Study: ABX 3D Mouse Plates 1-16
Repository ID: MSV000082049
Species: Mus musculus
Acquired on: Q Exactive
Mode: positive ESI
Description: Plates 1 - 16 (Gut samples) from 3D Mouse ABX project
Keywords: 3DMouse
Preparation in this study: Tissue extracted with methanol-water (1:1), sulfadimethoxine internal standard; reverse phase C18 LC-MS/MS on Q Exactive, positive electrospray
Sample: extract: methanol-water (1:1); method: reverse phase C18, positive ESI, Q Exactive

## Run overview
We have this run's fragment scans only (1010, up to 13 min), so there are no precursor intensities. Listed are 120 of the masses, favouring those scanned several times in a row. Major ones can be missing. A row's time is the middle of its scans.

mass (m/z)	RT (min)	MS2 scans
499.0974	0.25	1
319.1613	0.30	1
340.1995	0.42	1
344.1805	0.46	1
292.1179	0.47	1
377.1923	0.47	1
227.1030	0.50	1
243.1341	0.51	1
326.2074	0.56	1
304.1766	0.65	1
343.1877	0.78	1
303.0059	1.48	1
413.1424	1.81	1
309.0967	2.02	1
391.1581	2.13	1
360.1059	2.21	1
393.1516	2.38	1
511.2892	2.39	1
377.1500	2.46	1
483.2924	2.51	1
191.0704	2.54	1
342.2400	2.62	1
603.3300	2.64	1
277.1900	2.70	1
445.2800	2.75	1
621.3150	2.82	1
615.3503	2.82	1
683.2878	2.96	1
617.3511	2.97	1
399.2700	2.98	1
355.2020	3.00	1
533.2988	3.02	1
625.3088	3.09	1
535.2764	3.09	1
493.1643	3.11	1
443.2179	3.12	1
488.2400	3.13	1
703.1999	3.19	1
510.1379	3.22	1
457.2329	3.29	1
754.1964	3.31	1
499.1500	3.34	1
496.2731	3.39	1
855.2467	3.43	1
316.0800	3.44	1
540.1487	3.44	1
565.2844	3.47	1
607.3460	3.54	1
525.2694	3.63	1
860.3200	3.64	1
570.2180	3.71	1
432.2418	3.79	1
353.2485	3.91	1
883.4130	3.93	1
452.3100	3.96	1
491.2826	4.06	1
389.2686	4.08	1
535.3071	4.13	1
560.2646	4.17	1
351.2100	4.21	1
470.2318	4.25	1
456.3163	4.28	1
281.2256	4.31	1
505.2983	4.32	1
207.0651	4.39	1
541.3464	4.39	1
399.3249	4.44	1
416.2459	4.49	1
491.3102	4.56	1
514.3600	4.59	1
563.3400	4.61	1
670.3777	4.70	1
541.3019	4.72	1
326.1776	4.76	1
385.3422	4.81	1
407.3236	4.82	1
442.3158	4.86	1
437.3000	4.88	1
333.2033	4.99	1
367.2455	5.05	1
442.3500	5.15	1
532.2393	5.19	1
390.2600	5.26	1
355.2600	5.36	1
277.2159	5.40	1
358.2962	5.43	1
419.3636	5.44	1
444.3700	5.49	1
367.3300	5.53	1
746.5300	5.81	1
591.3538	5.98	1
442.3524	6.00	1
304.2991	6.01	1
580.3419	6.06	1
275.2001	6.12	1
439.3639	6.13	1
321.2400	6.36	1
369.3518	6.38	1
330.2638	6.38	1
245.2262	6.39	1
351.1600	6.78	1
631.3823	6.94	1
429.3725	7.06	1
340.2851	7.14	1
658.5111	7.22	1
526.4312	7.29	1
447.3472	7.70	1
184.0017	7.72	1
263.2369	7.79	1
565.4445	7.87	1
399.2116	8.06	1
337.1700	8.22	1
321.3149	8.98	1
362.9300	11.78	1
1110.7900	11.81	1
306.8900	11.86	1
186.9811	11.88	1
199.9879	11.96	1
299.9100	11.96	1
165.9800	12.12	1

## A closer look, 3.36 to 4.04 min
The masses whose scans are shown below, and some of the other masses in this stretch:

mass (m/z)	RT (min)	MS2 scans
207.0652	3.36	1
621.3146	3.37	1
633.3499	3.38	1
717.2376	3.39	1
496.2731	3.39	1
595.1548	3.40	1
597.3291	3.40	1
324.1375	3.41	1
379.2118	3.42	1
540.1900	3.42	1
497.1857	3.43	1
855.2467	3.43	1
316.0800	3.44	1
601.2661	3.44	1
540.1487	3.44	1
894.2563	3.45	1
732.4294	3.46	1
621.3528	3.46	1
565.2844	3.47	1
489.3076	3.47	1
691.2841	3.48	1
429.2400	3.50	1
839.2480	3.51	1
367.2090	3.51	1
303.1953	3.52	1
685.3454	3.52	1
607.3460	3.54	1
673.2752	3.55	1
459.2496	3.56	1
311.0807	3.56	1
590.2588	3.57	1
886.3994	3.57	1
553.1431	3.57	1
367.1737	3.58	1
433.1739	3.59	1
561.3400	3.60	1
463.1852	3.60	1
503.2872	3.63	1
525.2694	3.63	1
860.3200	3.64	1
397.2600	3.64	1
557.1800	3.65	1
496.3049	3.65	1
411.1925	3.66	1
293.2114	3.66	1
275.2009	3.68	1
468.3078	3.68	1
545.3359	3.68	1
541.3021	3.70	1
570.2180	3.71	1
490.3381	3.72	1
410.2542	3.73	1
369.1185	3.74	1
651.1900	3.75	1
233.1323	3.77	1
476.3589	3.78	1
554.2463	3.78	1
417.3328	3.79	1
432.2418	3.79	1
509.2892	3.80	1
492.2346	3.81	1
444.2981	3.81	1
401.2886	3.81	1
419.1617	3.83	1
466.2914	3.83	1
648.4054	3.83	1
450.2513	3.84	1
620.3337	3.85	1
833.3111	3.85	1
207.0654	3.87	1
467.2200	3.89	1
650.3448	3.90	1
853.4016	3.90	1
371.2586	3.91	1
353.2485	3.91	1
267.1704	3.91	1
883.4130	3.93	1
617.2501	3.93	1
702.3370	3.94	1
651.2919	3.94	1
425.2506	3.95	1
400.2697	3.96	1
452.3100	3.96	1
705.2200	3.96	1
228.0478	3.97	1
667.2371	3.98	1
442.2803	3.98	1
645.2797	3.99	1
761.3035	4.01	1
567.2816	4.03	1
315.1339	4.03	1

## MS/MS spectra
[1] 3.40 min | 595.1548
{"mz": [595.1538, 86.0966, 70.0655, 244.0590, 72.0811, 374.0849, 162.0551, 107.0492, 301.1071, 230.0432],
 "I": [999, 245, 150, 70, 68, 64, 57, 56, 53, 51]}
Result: Fragments with one fitting formula: 107.0492 C7H7O+, 86.0966 C5H12N+, 72.0811 C4H10N+, 70.0655 C4H8N+. Commonly read as 86.0966 (leucine or isoleucine immonium), 70.0655 (proline immonium), though other structures fit. No confident formula. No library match.

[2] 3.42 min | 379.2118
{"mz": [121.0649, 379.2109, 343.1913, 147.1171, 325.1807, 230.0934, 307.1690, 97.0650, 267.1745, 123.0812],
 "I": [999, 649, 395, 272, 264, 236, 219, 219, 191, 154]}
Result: Formula C21H30O6 ([M+H]+), rings plus double bonds: 7. No structure assigned.
Annotated peaks: m/z 97.0650 C6H9O+ | m/z 121.0649 C8H9O+ | m/z 123.0812 C8H11O+ | m/z 147.1171 C11H15+ | m/z 230.0934 C14H14O3+• | m/z 267.1745 C19H23O+ | m/z 307.1690 C21H23O2+ | m/z 325.1807 C21H25O3+ loss of 3 H2O | m/z 343.1913 C21H27O4+ loss of 2 H2O | m/z 379.2109 precursor

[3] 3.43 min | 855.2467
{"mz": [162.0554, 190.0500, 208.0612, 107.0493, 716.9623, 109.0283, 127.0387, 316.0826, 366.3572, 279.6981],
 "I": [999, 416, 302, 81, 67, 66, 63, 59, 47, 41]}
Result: Fragments with one fitting formula: 109.0283 C6H5O2+, 107.0493 C7H7O+. No confident formula. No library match.

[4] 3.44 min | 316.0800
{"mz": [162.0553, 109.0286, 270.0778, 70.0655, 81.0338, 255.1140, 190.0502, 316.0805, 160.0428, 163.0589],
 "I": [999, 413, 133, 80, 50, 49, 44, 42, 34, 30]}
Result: Fragments with one fitting formula: 109.0286 C6H5O2+, 70.0655 C4H8N+. No confident formula. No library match.

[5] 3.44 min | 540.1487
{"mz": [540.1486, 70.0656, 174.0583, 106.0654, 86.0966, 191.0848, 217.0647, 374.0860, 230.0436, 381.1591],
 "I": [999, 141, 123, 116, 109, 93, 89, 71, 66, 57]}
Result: Fragments with one fitting formula: 106.0654 C7H8N+, 86.0966 C5H12N+, 70.0656 C4H8N+. Commonly read as 86.0966 (leucine or isoleucine immonium), 70.0656 (proline immonium), though other structures fit. Candidate ion formulas, none certain: C19H30N3O13S+ 0.47. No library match.

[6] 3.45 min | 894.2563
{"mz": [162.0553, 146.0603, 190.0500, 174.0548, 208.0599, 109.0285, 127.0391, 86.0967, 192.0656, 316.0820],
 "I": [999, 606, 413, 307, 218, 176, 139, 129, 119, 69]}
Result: Fragments with one fitting formula: 127.0391 C6H7O3+, 109.0285 C6H5O2+, 86.0967 C5H12N+. No confident formula. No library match.

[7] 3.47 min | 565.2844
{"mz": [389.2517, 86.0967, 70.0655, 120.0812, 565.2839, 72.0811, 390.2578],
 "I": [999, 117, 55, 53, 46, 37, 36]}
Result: Precursor loses C6H8O6 to 389.2517. Fragments with one fitting formula: 120.0812 C8H10N+, 86.0967 C5H12N+, 70.0655 C4H8N+. No confident formula. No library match.

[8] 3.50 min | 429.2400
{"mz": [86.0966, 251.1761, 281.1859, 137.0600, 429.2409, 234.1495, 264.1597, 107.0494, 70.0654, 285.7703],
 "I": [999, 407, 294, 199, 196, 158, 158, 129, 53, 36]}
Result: Ion C24H33N2O5+, likely [M+H]+ of C24H32N2O5; structure open. Class: Phenols.
Annotated peaks: m/z 70.0654 C4H8N+ | m/z 86.0966 C5H12N+ | m/z 107.0494 C7H7O+ | m/z 137.0600 C8H9O2+ | m/z 234.1495 C14H20NO2+ loss of C10H13NO3 | m/z 251.1761 C14H23N2O2+ loss of C10H10O3 | m/z 264.1597 C15H22NO3+ loss of C9H11NO2 | m/z 281.1859 C15H25N2O3+ loss of C9H8O2 | m/z 429.2409 precursor
Ranked candidates for C24H32N2O5 [M+H]+: COc1cc(CCC(=O)NCCCCCNC(=O)CCc2ccc(O)cc2)ccc1O (in silico): 22% | none of these: 78%

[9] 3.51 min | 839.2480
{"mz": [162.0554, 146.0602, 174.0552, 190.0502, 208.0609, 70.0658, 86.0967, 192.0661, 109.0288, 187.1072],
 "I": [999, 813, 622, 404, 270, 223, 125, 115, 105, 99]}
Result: Fragments with one fitting formula: 109.0288 C6H5O2+, 86.0967 C5H12N+, 70.0658 C4H8N+. Commonly read as 70.0658 (proline immonium), though other structures fit. No confident formula. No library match.

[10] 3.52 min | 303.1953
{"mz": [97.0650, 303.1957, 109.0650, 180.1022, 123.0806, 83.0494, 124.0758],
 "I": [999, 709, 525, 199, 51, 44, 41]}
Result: The ion is C19H27O3+.
Annotated peaks: m/z 83.0494 C5H7O+ | m/z 97.0650 C6H9O+ | m/z 109.0650 C7H9O+ loss of C12H18O2 | m/z 123.0806 C8H11O+ loss of C11H16O2 | m/z 303.1957 precursor

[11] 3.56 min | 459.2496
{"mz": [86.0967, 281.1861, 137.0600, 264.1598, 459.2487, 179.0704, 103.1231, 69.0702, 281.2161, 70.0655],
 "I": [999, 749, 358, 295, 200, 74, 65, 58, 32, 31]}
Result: Ion C25H35N2O6+, likely [M+H]+ of C25H34N2O6; structure open. Class: Phenols.
Annotated peaks: m/z 69.0702 C5H9+ | m/z 86.0967 C5H12N+ | m/z 103.1231 C5H15N2+ | m/z 137.0600 C8H9O2+ | m/z 179.0704 C10H11O3+ | m/z 264.1598 C15H22NO3+ loss of C10H13NO3 | m/z 281.1861 C15H25N2O3+ loss of C10H10O3 | m/z 459.2487 precursor
Ranked candidates for C25H34N2O6 [M+H]+: COc1cc(CCC(=O)NCCCCCNC(=O)CCc2ccc(O)c(OC)c2)ccc1O (in silico): 16% | COc1ccc(CCC(=O)NCCCCCNC(=O)CCc2ccc(OC)c(O)c2)cc1O (in silico): 4% | none of these: 80%

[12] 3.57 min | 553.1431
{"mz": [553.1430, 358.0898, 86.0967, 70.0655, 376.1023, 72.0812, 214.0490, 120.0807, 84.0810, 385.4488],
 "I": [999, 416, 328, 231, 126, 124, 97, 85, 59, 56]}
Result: Fragments with one fitting formula: 120.0807 C8H10N+, 86.0967 C5H12N+, 84.0810 C5H10N+, 72.0812 C4H10N+, 70.0655 C4H8N+. Commonly read as 120.0807 (phenylalanine immonium), 86.0967 (leucine or isoleucine immonium), 70.0655 (proline immonium), though other structures fit. No confident formula. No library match.

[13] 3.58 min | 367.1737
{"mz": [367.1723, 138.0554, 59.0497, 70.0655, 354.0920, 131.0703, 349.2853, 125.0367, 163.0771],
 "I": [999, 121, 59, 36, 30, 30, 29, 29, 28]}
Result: Fragments with one fitting formula: 138.0554 C7H8NO2+, 131.0703 C6H11O3+, 70.0655 C4H8N+, 59.0497 C3H7O+. Commonly read as 70.0655 (proline immonium), though other structures fit. No confident formula. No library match.

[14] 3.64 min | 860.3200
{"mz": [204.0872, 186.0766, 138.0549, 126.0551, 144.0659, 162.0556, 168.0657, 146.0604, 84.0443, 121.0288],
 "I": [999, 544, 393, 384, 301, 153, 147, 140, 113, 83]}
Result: Fragments with one fitting formula: 168.0657 C8H10NO3+, 144.0659 C6H10NO3+, 138.0549 C7H8NO2+, 126.0551 C6H8NO2+, 84.0443 C4H6NO+. No confident formula. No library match.

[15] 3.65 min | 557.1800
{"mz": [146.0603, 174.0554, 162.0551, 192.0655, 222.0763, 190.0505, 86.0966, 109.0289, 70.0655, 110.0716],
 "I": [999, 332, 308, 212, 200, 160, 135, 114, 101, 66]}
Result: Fragments with one fitting formula: 110.0716 C5H8N3+, 109.0289 C6H5O2+, 86.0966 C5H12N+, 70.0655 C4H8N+. No confident formula. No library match.

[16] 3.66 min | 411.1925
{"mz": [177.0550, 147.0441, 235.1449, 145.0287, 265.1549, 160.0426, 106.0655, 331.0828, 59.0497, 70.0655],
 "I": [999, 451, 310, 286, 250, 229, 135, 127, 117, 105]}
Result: Ion C23H27N2O5+, likely [M+H]+ of C23H26N2O5; structure open. Class: Cinnamic acids and derivatives.
Annotated peaks: m/z 59.0497 C3H7O+ | m/z 70.0655 C4H8N+ | m/z 106.0655 C7H8N+ | m/z 145.0287 C9H5O2+ | m/z 147.0441 C9H7O2+ | m/z 177.0550 C10H9O3+ | m/z 235.1449 C13H19N2O2+ loss of C10H8O3 | m/z 265.1549 C14H21N2O3+ loss of C9H6O2
Ranked candidates for C23H26N2O5 [M+H]+: COc1cc(C=CC(=O)NCCCCNC(=O)C=Cc2ccc(O)cc2)ccc1O: 52% | Coumaroyl feruloylputrescine, COc1cc(C=CC(=O)N(CCCCN)C(=O)C=Cc2ccc(O)cc2)ccc1O: 6% | none of these: 42%

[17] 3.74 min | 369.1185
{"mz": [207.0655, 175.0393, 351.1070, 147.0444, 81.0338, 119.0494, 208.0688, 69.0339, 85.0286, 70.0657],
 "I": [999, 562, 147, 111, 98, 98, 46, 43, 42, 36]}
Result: The ion is C17H21O9+. Class: Cinnamic acids and derivatives.
Annotated peaks: m/z 69.0339 C4H5O+ | m/z 81.0338 C5H5O+ | m/z 85.0286 C4H5O2+ | m/z 119.0494 C8H7O+ | m/z 147.0444 C9H7O2+ | m/z 175.0393 C10H7O3+ loss of C7H14O6 | m/z 207.0655 C11H11O4+ loss of C6H10O5 | m/z 351.1070 C17H19O8+ loss of H2O

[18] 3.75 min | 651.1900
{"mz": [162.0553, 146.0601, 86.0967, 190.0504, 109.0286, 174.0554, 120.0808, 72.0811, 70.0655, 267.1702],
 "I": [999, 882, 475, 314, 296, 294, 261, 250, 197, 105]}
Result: Fragments with one fitting formula: 120.0808 C8H10N+, 109.0286 C6H5O2+, 86.0967 C5H12N+, 72.0811 C4H10N+, 70.0655 C4H8N+. Commonly read as 120.0808 (phenylalanine immonium), 86.0967 (leucine or isoleucine immonium), 70.0655 (proline immonium), though other structures fit. No confident formula. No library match.

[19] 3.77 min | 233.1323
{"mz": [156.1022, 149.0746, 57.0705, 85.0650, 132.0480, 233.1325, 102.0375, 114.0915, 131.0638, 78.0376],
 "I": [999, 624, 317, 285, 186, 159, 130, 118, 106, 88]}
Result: Ion C10H21N2O2S+, likely [M+H]+ of C10H20N2O2S; structure open. Class: Carboxylic acids and derivatives.
Annotated peaks: m/z 57.0705 C4H9+ loss of C6H12N2O2S | m/z 78.0376 C2H8NS+ loss of C8H13NO2 | m/z 85.0650 C5H9O+ loss of C5H12N2OS | m/z 102.0375 C4H8NS+ loss of C6H13NO2 | m/z 114.0915 C6H12NO+ loss of C4H9NOS | m/z 131.0638 C5H11N2S+ loss of C5H10O2 | m/z 132.0480 C5H10NOS+ loss of C5H11NO | m/z 149.0746 C5H13N2OS+ loss of C5H8O | m/z 156.1022 C8H14NO2+ loss of C2H7NS | m/z 233.1325 precursor
Ranked candidates for C10H20N2O2S [M+H]+: CCC(C)C(=O)NCCC(=O)NCCS (in silico): 15% | none of these: 85%

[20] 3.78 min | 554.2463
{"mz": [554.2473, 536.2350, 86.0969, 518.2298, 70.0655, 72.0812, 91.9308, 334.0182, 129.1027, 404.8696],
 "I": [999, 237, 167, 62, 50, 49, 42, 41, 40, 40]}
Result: Formula C27H33FN7O3P ([M+H]+), rings plus double bonds: 15. No structure assigned.
Annotated peaks: m/z 70.0655 C4H8N+ | m/z 72.0812 C4H10N+ | m/z 86.0969 C5H12N+ | m/z 554.2473 precursor

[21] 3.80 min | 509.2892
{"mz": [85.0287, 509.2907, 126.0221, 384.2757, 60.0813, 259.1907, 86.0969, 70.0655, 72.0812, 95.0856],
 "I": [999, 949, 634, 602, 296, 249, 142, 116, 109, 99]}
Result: Ion C23H45N2O8S+, likely [M+H]+ of C23H44N2O8S; structure open. Class: Fatty Acyls.
Annotated peaks: m/z 60.0813 C3H10N+ | m/z 70.0655 C4H8N+ | m/z 72.0812 C4H10N+ | m/z 85.0287 C4H5O2+ | m/z 86.0969 C5H12N+ | m/z 95.0856 C7H11+ | m/z 126.0221 C2H8NO3S+ | m/z 259.1907 C14H27O4+ | m/z 384.2757 C21H38NO5+ loss of C2H7NO3S | m/z 509.2907 precursor
Ranked candidates for C23H44N2O8S [M+H]+: C[N+](C)(C)CC(CC(=O)[O-])OC(=O)CCCCCCCCCCCCC(=O)NCCS(=O)(=O)O (in silico): 22% | none of these: 78%

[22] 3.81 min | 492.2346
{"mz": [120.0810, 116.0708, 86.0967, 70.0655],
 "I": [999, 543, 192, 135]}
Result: The ion is C24H34N3O8+. Class: Carboxylic acids and derivatives.
Annotated peaks: m/z 70.0655 C4H8N+ | m/z 86.0967 C5H12N+ | m/z 116.0708 C5H10NO2+ | m/z 120.0810 C8H10N+

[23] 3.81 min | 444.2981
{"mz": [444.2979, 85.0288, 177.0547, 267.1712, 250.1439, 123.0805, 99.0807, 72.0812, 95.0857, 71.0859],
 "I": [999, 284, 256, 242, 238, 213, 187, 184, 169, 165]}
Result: Fragments with one fitting formula: 123.0805 C8H11O+, 99.0807 C6H11O+, 95.0857 C7H11+, 85.0288 C4H5O2+, 72.0812 C4H10N+, 71.0859 C5H11+. No confident formula. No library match.

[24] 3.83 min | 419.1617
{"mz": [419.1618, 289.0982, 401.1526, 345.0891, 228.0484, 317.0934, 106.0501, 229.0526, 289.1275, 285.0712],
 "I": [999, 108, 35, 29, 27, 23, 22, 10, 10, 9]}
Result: Ion C19H28N2NaO5S+, likely [M+Na]+ of C19H28N2O5S; structure open.
Annotated peaks: m/z 106.0501 C3H8NO3+ | m/z 228.0484 C13H10NOS+ | m/z 289.0982 C13H18N2NaO2S+ loss of C6H10O3 | m/z 317.0934 C14H18N2NaO3S+ loss of C5H10O2 | m/z 345.0891 C15H18N2NaO4S+ loss of C4H10O | m/z 401.1526 C19H26N2NaO4S+ loss of H2O | m/z 419.1618 precursor
Ranked candidates for C19H28N2O5S [M+Na]+: CC(C)(CO)C(O)C(=O)NCCC(=O)NCCSC(=O)Cc1ccccc1 (in silico): 21% | none of these: 79%

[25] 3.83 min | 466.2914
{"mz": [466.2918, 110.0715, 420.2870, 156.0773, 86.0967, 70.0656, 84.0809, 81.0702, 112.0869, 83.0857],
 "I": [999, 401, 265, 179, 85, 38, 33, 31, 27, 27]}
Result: Tentative composition C24H40N3O6+.
Annotated peaks: m/z 70.0656 C4H8N+ | m/z 81.0702 C6H9+ | m/z 83.0857 C6H11+ | m/z 84.0809 C5H10N+ | m/z 86.0967 C5H12N+ | m/z 110.0715 C5H8N3+ | m/z 112.0869 C5H10N3+ | m/z 156.0773 C6H10N3O2+ | m/z 420.2870 C23H38N3O4+ loss of CH2O2 | m/z 466.2918 precursor

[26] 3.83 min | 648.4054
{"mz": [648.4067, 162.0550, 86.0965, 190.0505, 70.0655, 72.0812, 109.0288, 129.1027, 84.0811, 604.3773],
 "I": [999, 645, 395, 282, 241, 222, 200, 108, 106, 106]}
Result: Ion C30H55N7NaO7+, likely [M+Na]+ of C30H55N7O7; structure open. Class: Carboxylic acids and derivatives. This ion alone may not settle the call.
Annotated peaks: m/z 70.0655 C4H8N+ | m/z 72.0812 C4H10N+ | m/z 84.0811 C5H10N+ | m/z 86.0965 C5H12N+ | m/z 109.0288 C6H5O2+ | m/z 129.1027 C6H13N2O+ | m/z 162.0550 C9H8NO2+ | m/z 190.0505 C10H8NO3+ | m/z 648.4067 precursor

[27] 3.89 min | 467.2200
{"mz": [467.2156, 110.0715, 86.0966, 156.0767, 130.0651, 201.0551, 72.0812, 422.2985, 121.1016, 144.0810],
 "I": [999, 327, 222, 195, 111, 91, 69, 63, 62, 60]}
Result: Fragments with one fitting formula: 156.0767 C6H10N3O2+, 144.0810 C10H10N+, 130.0651 C9H8N+, 121.1016 C9H13+, 110.0715 C5H8N3+, 86.0966 C5H12N+, 72.0812 C4H10N+. Commonly read as 130.0651 (indole methylene), 110.0715 (histidine immonium), 86.0966 (leucine or isoleucine immonium), though other structures fit. No confident formula. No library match.

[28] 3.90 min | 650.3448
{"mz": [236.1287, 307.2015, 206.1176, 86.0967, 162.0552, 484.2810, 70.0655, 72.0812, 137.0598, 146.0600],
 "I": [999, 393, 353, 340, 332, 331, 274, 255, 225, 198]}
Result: Fragments with one fitting formula: 86.0967 C5H12N+, 72.0812 C4H10N+, 70.0655 C4H8N+. Commonly read as 86.0967 (leucine or isoleucine immonium), 70.0655 (proline immonium), though other structures fit. No confident formula. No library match.

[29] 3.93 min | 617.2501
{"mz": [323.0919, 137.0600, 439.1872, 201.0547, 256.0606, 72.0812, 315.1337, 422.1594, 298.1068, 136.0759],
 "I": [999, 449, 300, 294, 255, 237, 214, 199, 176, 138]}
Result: Fragments with one fitting formula: 136.0759 C8H10NO+, 72.0812 C4H10N+. Candidate ion formulas, none certain: C34H37N2O9+ 0.08. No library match.

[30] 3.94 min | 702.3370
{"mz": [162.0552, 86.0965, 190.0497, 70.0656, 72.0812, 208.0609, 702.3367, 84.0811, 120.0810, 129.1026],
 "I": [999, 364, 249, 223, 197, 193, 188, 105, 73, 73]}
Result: Fragments with one fitting formula: 129.1026 C6H13N2O+, 120.0810 C8H10N+, 86.0965 C5H12N+, 84.0811 C5H10N+, 72.0812 C4H10N+, 70.0656 C4H8N+. Commonly read as 86.0965 (leucine or isoleucine immonium), 70.0656 (proline immonium), though other structures fit. No confident formula. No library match.

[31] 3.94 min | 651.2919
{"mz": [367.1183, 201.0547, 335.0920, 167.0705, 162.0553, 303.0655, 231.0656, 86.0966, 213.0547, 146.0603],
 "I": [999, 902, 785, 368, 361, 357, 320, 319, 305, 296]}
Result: Tentative composition C35H43N2O10+.
Annotated peaks: m/z 86.0966 C5H12N+ | m/z 146.0603 C9H8NO+ | m/z 162.0553 C9H8NO2+ | m/z 167.0705 C9H11O3+ | m/z 201.0547 C12H9O3+ | m/z 213.0547 C13H9O3+ | m/z 231.0656 C13H11O4+ | m/z 303.0655 C19H11O4+ | m/z 335.0920 C20H15O5+ | m/z 367.1183 C21H19O6+

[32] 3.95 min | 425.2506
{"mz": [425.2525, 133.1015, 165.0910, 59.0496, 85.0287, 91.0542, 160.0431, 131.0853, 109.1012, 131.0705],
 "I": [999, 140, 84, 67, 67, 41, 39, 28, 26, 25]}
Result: Tentative composition C19H33N6O5+. This spectrum alone may not be enough to confirm it.
Annotated peaks: m/z 59.0496 C3H7O+ | m/z 85.0287 C4H5O2+ | m/z 91.0542 C7H7+ | m/z 109.1012 C8H13+ | m/z 131.0705 C6H11O3+ | m/z 131.0853 C10H11+ | m/z 133.1015 C10H13+ | m/z 165.0910 C10H13O2+ | m/z 425.2525 precursor
Ranked candidates for C19H32N6O5 [M+H]+: CC(C)CC(NC(=O)C(NC(=O)C(N)Cc1cnc[nH]1)C(C)C)C(=O)NCC(=O)O (in silico): 7% | CCC(C)C(NC(=O)C(NC(=O)C(N)Cc1cnc[nH]1)C(C)C)C(=O)NCC(=O)O (in silico): 3% | none of these: 90%

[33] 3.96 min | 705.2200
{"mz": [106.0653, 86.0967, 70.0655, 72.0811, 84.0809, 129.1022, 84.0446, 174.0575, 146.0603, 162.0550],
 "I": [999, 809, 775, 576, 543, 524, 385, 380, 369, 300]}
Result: Fragments with one fitting formula: 129.1022 C6H13N2O+, 106.0653 C7H8N+, 86.0967 C5H12N+, 84.0809 C5H10N+, 84.0446 C4H6NO+, 72.0811 C4H10N+, 70.0655 C4H8N+. Commonly read as 86.0967 (leucine or isoleucine immonium), 84.0809 (lysine or pipecolate immonium), 84.0446 (glutamate or glutamine fragment), though other structures fit. No confident formula. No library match.

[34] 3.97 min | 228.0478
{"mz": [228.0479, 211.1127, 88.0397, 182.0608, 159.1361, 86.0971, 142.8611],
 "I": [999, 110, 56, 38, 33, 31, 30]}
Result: Tentative composition C13H10NOS+. This scan alone may not settle the call.

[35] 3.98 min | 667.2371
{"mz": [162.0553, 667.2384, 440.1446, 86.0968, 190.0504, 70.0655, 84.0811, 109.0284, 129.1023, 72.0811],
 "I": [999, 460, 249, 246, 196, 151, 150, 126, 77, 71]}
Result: Fragments with one fitting formula: 129.1023 C6H13N2O+, 109.0284 C6H5O2+, 86.0968 C5H12N+, 84.0811 C5H10N+, 72.0811 C4H10N+, 70.0655 C4H8N+. Commonly read as 86.0968 (leucine or isoleucine immonium), 84.0811 (lysine or pipecolate immonium), 70.0655 (proline immonium), though other structures fit. No confident formula. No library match.

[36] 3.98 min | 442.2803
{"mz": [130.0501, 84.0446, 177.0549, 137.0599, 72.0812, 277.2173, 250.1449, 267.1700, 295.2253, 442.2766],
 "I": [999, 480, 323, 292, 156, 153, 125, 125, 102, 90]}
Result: Fragments with one fitting formula: 130.0501 C5H8NO3+, 84.0446 C4H6NO+, 72.0812 C4H10N+. Commonly read as 84.0446 (glutamate or glutamine fragment), though other structures fit. No confident formula. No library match.

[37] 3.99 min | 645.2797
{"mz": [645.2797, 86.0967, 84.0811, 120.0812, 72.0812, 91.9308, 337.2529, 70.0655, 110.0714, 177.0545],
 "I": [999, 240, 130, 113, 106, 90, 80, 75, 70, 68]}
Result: Fragments with one fitting formula: 120.0812 C8H10N+, 110.0714 C5H8N3+, 86.0967 C5H12N+, 84.0811 C5H10N+, 72.0812 C4H10N+, 70.0655 C4H8N+. Commonly read as 120.0812 (phenylalanine immonium), 110.0714 (histidine immonium), 86.0967 (leucine or isoleucine immonium), though other structures fit. No confident formula. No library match.

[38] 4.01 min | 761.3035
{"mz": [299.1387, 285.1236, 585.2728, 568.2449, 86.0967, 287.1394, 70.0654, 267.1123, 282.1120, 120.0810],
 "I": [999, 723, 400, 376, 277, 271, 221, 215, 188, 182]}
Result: Ion C39H45N4O12+, likely [M+H]+ of C39H44N4O12; structure open. Class: Tetrapyrroles and derivatives.
Annotated peaks: m/z 70.0654 C4H8N+ | m/z 86.0967 C5H12N+ | m/z 120.0810 C8H10N+ | m/z 267.1123 C16H15N2O2+ | m/z 282.1120 C17H16NO3+ | m/z 285.1236 C16H17N2O3+ | m/z 287.1394 C16H19N2O3+ | m/z 299.1387 C17H19N2O3+ | m/z 568.2449 C33H34N3O6+ loss of C6H11NO6 | m/z 585.2728 C33H37N4O6+ loss of C6H8O6
Ranked candidates for C39H44N4O12 [M+H]+: mono(glucosyluronic acid)bilirubin, C=CC1=C(C)C(=Cc2[nH]c(Cc3[nH]c(C=C4NC(=O)C(C)=C4C=C)c(C)c3CCC(=O)OC3OC(C(=O)O)C(O)C(O)C3O)c(CCC(=O)O)c2C)NC1=O: 23% | Bilirubin glucuronide, C=CC1=C(C)C(=Cc2[nH]c(Cc3[nH]c(C=C4NC(=O)C(C)=C4C=C)c(C)c3CCC(=O)O)c(CCC(=O)OC3OC(C(=O)O)C(O)C(O)C3O)c2C)NC1=O: 23% | C=CC1=C(C)C(=Cc2[nH]c(Cc3[nH]c(C=C4NC(=O)C(C)=C4C=C)c(C)c3CCC(=O)OC3C(O)C(O)OC(C(=O)O)C3O)c(CCC(=O)O)c2C)NC1=O: 3% | C=CC1=C(C)C(=O)NC1=Cc1[nH]c(Cc2[nH]c(C=C3N=C(OC(=O)C4OC(O)C(O)C(O)C4O)C(C=C)=C3C)c(C)c2CCC(=O)O)c(CCC(=O)O)c1C: 3% | none of these: 48%

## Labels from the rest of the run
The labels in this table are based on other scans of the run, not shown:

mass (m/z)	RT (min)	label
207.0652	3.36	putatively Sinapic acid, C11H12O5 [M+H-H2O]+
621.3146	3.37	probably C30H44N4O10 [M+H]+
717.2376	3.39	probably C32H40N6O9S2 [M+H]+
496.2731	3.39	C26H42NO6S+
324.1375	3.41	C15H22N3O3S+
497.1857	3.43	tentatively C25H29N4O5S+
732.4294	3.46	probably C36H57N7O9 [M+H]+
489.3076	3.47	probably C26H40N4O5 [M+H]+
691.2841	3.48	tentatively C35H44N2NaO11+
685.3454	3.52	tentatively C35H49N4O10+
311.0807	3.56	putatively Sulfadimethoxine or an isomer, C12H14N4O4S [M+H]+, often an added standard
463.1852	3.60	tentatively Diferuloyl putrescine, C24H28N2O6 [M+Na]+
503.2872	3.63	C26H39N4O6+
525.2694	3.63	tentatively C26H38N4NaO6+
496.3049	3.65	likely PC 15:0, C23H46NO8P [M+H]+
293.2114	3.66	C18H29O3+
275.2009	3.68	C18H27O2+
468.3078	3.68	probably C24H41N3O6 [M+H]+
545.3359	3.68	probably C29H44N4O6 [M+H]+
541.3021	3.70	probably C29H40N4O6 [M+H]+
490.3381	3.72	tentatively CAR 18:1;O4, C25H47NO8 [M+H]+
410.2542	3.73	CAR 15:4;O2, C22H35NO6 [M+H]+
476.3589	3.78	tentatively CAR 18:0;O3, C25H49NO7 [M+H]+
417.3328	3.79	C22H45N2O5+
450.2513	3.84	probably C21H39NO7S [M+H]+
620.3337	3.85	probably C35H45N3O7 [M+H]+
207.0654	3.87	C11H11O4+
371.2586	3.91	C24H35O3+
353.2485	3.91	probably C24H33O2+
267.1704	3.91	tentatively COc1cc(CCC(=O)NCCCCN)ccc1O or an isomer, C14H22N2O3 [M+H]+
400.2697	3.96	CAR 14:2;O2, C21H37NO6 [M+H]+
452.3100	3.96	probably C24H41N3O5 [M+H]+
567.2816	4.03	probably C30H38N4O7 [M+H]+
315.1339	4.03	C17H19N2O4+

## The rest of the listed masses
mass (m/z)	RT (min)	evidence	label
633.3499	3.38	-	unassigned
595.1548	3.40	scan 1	unassigned
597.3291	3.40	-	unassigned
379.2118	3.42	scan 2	probably C21H30O6 [M+H]+
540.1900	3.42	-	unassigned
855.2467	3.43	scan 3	unassigned
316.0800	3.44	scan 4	unassigned
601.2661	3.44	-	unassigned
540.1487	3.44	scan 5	unassigned
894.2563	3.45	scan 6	unassigned
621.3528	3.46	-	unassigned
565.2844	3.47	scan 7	unassigned
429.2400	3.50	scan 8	probably C24H32N2O5 [M+H]+
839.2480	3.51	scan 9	unassigned
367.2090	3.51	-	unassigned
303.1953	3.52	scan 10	C19H27O3+
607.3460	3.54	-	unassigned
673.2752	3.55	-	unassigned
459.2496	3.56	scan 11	probably C25H34N2O6 [M+H]+
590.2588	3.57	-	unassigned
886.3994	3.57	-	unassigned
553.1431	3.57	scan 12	unassigned
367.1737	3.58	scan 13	unassigned
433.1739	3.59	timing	probably [M+Na]+ of the molecule that gives 411.1925 (C23H26N2O5)
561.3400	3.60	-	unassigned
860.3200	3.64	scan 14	unassigned
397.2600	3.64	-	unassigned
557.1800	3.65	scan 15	unassigned
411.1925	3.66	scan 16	probably C23H26N2O5 [M+H]+
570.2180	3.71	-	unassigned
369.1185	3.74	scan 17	C17H21O9+
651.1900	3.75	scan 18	unassigned
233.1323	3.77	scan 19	probably C10H20N2O2S [M+H]+
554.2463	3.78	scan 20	probably C27H33FN7O3P [M+H]+
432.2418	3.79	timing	probably [M+H-H2O]+ of the molecule that gives 450.2513 (C21H39NO7S)
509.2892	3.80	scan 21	probably C23H44N2O8S [M+H]+
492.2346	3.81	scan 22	C24H34N3O8+
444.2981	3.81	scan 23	unassigned
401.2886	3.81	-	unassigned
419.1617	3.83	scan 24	probably C19H28N2O5S [M+Na]+
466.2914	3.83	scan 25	tentatively C24H40N3O6+
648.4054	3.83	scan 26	probably C30H55N7O7 [M+Na]+
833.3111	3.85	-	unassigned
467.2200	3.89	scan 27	unassigned
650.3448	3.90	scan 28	unassigned
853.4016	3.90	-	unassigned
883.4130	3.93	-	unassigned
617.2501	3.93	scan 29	unassigned
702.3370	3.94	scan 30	unassigned
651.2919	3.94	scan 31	tentatively C35H43N2O10+
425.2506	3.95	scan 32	tentatively C19H33N6O5+
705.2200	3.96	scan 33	unassigned
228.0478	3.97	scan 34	tentatively C13H10NOS+
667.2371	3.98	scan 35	unassigned
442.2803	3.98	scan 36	unassigned
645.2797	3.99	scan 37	unassigned
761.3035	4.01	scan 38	probably C39H44N4O12 [M+H]+

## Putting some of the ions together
- At 3.66 min, 2 masses probably come from one molecule, C23H26N2O5: 411.1925 [M+H]+ and 433.1739 [M+Na]+.
- At 3.84 min, 2 masses probably come from one molecule, C21H39NO7S: 450.2513 [M+H]+ and 432.2418 [M+H-H2O]+.